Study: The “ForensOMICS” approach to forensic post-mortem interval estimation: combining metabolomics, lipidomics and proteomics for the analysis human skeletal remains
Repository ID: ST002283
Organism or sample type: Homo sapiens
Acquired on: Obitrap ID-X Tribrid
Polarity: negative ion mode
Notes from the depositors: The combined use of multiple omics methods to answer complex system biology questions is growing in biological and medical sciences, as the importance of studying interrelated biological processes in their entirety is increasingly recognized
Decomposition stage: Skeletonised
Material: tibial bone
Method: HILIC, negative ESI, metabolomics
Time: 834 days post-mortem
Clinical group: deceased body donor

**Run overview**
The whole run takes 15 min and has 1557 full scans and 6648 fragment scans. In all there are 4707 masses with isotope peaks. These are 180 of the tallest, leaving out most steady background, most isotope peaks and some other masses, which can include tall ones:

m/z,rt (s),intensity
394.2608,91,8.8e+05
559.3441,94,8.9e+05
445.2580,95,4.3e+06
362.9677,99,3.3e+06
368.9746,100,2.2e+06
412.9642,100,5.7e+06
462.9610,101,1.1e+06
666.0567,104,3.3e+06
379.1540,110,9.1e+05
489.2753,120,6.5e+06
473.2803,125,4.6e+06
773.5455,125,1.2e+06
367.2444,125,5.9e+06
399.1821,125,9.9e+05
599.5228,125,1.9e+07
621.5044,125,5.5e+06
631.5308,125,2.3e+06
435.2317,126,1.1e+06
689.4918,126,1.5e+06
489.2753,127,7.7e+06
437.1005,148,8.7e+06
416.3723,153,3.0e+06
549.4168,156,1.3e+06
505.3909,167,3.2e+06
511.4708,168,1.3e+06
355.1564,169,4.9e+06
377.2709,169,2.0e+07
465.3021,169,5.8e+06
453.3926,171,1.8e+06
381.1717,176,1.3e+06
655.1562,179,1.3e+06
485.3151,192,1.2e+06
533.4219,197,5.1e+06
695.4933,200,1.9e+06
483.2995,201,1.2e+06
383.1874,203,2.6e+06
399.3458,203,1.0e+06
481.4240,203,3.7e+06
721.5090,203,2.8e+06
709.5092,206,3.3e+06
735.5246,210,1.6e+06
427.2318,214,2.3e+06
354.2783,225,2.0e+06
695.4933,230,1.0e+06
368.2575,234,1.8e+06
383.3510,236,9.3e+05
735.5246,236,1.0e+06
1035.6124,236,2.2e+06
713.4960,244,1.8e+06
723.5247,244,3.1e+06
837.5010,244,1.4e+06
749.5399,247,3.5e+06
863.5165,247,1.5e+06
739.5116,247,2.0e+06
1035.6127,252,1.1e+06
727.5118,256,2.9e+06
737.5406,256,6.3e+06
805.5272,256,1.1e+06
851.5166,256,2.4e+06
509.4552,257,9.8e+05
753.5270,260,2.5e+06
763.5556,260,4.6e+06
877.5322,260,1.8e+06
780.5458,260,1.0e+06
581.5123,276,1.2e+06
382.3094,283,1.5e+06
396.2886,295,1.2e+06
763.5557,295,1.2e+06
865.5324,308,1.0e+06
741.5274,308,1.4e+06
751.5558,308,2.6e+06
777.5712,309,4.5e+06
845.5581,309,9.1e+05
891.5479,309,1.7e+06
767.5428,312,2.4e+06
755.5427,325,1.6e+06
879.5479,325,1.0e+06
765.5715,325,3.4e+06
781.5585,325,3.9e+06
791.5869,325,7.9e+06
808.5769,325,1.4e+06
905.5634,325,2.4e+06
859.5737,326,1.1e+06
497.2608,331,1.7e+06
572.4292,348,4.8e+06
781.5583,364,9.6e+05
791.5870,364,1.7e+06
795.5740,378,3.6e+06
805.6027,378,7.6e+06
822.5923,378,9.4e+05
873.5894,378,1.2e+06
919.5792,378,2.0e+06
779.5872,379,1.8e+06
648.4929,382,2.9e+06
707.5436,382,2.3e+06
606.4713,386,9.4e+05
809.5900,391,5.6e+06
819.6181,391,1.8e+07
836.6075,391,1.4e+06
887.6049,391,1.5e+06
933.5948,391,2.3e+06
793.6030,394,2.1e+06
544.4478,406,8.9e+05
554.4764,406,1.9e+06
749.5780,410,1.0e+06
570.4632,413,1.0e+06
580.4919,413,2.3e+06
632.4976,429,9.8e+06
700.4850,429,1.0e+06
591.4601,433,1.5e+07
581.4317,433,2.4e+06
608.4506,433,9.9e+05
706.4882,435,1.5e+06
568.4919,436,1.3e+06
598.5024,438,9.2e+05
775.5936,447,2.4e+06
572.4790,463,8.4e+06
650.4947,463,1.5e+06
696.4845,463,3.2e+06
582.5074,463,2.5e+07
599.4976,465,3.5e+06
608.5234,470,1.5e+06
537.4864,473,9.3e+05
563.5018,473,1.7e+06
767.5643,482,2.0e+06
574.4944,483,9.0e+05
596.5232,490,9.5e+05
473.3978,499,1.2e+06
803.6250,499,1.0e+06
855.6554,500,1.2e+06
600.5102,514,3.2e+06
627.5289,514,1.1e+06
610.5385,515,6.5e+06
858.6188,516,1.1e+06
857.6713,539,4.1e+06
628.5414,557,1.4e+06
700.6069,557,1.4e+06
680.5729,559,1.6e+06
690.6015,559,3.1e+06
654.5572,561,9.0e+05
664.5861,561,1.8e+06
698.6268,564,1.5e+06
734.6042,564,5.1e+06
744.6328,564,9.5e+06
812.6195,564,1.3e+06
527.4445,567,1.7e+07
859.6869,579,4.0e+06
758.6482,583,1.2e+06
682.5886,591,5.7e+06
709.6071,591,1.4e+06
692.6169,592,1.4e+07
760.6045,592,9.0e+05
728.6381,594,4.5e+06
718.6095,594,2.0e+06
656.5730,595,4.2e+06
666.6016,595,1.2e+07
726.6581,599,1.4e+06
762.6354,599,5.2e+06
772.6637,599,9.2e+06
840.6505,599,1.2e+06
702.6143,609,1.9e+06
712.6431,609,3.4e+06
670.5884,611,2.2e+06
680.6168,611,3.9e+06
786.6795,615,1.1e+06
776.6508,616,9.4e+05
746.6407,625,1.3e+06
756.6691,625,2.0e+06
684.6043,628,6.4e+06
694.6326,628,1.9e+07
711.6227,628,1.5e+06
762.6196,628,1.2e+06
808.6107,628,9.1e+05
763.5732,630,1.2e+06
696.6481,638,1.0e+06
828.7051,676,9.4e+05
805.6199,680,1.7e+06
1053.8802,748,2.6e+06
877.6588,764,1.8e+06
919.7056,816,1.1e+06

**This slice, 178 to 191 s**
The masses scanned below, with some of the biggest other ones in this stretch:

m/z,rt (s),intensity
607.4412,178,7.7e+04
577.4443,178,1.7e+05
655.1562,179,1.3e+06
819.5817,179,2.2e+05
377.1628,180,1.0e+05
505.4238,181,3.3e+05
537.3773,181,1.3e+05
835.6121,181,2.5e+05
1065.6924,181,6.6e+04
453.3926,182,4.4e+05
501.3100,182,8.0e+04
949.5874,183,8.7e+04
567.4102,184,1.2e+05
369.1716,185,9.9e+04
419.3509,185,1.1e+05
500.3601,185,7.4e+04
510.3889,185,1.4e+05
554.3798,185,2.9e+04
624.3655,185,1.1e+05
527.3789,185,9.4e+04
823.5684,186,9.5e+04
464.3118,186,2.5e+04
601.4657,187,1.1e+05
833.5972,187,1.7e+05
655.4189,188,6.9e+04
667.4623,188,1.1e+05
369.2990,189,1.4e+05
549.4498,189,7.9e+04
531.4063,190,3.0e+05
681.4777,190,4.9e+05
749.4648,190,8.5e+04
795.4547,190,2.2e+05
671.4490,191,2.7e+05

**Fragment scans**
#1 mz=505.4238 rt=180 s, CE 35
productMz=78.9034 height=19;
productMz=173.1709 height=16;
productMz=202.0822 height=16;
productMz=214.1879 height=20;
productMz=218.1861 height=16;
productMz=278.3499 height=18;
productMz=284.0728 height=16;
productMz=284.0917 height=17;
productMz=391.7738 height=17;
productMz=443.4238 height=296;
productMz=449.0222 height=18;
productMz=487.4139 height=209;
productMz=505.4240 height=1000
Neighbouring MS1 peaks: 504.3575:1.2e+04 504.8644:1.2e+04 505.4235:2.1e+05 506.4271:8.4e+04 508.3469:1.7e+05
C32H57O4-; most likely C32H58O4 as [M-H]-. No structure assigned. (p = 0.92). Likely class: Fatty Acyls. This scan alone may not settle the call.
Peak formulas, by exact mass:
- 505.4240 = C32H57O4- precursor
- 487.4139 = C32H55O3- (loss of H2O)
- 443.4238 = C31H55O- (loss of CH2O3)

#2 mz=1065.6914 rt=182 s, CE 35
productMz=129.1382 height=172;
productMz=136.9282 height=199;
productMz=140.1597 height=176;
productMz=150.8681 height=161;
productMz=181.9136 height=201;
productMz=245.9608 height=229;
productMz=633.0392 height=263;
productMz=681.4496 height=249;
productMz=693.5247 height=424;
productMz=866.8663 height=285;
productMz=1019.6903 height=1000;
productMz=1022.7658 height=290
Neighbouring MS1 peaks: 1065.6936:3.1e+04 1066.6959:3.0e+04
Losses from the precursor: CH2O2 to 1019.6903.

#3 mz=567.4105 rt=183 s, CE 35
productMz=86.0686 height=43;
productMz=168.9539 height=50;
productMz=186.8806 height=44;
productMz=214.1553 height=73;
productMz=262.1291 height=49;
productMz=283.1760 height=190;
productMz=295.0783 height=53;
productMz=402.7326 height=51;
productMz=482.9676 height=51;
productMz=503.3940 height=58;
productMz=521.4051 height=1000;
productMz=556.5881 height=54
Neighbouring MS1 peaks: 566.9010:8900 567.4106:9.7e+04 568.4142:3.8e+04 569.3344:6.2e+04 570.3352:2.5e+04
Losses from the precursor: CH2O2 to 521.4051. Tentative formulas, best first: C28H60N2O7P- 0.14.

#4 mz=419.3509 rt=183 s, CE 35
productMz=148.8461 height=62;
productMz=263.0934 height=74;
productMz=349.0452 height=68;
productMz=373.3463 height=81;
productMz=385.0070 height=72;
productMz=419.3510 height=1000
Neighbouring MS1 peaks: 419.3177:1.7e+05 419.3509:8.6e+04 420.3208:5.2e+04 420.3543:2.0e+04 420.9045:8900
Ion formula C27H47O3-; adduct and structure open. This scan alone may not settle the call. The spectrum may be mixed.

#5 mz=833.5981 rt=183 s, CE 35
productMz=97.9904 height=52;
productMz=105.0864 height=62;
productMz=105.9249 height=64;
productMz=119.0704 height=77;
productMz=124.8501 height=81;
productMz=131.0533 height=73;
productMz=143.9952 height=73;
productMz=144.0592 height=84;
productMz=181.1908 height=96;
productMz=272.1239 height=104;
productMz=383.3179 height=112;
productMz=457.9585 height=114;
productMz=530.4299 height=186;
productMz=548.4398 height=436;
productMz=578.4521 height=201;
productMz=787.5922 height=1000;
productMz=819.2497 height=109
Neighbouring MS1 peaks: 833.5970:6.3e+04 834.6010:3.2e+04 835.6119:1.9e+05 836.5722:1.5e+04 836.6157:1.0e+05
Losses from the precursor: CH2O2 to 787.5922.

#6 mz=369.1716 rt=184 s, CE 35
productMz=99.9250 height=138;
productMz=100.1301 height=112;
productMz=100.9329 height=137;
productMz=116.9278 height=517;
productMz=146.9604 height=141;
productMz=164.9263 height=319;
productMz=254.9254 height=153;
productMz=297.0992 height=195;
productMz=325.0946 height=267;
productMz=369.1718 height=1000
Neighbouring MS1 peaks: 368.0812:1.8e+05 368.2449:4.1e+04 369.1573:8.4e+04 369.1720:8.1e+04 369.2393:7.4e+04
Ion formula C22H25O5-; adduct and structure open. This scan alone may not settle the call. Some main peaks are unassigned, so the spectrum may be mixed. The spectrum may be mixed.

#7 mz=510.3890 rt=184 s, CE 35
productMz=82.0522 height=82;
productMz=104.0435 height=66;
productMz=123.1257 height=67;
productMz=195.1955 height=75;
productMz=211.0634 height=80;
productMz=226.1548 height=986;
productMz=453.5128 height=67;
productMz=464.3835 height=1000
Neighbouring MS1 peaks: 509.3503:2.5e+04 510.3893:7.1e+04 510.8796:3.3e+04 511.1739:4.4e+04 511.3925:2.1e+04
Losses from the precursor: CH2O2 to 464.3835. Tentative formulas, best first: C28H52N3O5- 0.38.

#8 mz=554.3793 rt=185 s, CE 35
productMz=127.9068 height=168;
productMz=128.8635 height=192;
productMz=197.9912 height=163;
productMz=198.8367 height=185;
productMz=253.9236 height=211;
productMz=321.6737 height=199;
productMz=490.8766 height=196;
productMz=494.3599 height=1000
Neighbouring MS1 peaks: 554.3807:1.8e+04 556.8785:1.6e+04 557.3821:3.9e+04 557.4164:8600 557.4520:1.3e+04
A weak lead: LPC O-18:0, C26H56NO6P, [M+HCOO]-. This scan alone may not settle the call. (p = 0.57).
Peak formulas, by exact mass:
- 494.3599 = C25H53NO6P- (loss of C2H4O2)

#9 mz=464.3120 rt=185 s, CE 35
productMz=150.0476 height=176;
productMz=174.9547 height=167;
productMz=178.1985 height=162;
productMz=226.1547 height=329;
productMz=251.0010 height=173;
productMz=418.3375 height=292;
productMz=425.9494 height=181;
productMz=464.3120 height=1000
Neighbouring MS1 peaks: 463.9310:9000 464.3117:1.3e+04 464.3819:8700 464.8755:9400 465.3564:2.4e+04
Ion formula probably C23H47NO6P-. This scan alone may not settle the call. The spectrum may be mixed.

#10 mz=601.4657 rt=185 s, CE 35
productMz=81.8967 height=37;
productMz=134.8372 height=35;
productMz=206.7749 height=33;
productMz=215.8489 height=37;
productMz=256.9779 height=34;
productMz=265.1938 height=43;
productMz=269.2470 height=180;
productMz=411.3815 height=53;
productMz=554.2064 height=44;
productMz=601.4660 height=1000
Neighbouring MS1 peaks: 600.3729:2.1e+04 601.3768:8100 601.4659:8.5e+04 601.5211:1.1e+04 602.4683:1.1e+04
Tentative formulas, best first: C34H65O8- 0.56. If right, neutral C34H66O8, [M-H]-. Assuming C34H65O8-: fragments: 411.3815 C26H51O3-, 269.2470 C17H33O2-, 265.1938 C20H25-.

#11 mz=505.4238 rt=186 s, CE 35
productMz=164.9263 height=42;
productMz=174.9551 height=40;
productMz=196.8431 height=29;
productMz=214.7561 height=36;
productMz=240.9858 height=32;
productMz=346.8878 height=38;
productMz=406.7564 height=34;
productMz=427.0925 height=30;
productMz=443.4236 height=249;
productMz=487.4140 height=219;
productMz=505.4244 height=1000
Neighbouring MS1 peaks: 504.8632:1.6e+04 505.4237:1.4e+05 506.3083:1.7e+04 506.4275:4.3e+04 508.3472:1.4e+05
C32H57O4-; most likely C32H58O4 as [M-H]-. No structure assigned. (p = 0.92). Likely class: Fatty Acyls. This scan alone may not settle the call.
Peak formulas, by exact mass:
- 505.4244 = C32H57O4- precursor
- 487.4140 = C32H55O3- (loss of H2O)
- 443.4236 = C31H55O- (loss of CH2O3)

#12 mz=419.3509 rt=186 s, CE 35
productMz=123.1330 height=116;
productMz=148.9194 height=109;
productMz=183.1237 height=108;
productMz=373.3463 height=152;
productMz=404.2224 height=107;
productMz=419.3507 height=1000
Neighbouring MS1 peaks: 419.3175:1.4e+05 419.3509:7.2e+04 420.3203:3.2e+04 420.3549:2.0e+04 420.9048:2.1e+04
Ion formula C27H47O3-; adduct and structure open. This scan alone may not settle the call. The spectrum may be mixed.

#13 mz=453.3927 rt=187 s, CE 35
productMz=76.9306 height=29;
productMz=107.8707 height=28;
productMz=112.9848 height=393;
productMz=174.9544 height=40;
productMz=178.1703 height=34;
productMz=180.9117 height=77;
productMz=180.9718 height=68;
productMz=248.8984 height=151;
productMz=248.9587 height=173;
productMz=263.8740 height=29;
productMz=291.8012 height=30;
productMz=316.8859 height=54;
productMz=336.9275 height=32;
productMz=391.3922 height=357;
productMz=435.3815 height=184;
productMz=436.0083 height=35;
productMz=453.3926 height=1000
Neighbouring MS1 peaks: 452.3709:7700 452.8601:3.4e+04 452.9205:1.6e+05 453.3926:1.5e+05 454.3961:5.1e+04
C28H53O4-; most likely C28H54O4 as [M-H]-. No structure assigned. The spectrum may be mixed.

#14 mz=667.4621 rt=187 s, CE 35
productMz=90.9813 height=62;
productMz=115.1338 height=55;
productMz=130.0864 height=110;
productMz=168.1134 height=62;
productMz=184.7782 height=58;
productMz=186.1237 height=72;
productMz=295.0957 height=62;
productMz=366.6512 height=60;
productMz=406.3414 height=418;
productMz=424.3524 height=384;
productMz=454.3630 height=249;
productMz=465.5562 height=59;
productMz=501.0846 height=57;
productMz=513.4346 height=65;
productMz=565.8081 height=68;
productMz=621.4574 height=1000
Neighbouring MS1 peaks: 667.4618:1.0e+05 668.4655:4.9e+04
Losses from the precursor: CH2O2 to 621.4574. Tentative formulas, best first: C35H63N4O8- 0.08.

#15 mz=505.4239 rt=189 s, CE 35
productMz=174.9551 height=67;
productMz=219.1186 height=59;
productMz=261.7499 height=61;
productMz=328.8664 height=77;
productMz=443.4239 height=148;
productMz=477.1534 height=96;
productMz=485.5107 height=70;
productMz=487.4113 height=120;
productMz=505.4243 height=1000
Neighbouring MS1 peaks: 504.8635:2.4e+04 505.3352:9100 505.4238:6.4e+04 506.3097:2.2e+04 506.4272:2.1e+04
Ion formula probably C32H57O4-.

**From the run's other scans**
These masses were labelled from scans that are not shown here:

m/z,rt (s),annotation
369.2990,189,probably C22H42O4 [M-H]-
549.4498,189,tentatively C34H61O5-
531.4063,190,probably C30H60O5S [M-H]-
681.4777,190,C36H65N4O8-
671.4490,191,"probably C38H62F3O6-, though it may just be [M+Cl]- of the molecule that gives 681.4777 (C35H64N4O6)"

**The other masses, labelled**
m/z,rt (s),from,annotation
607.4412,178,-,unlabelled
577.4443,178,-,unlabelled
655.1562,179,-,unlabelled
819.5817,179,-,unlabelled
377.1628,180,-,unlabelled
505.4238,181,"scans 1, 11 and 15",probably C32H58O4 [M-H]-
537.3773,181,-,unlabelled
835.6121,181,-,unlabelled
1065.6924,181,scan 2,unlabelled
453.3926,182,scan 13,probably C28H54O4 [M-H]- (the spectrum may be mixed)
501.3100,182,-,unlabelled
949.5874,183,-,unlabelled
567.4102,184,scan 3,unlabelled
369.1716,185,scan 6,probably C22H25O5- (the spectrum may be mixed)
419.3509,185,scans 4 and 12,probably C27H47O3- (the spectrum may be mixed)
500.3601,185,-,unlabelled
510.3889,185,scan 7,unlabelled
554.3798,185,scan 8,"tentatively LPC O-18:0, C26H56NO6P [M+HCOO]-"
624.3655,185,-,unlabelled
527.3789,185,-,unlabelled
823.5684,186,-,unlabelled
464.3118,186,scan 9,tentatively C23H47NO6P- (the spectrum may be mixed)
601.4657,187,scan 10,unlabelled
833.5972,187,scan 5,unlabelled
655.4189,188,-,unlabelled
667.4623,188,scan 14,unlabelled
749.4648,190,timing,probably [M+HCOO+HCOONa]- of the molecule that gives 681.4777 (C35H64N4O6)
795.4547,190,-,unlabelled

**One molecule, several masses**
- At 190 s, 2 masses probably come from one molecule, C35H64N4O6: 681.4777 [M+HCOO]- and 749.4648 [M+HCOO+HCOONa]-.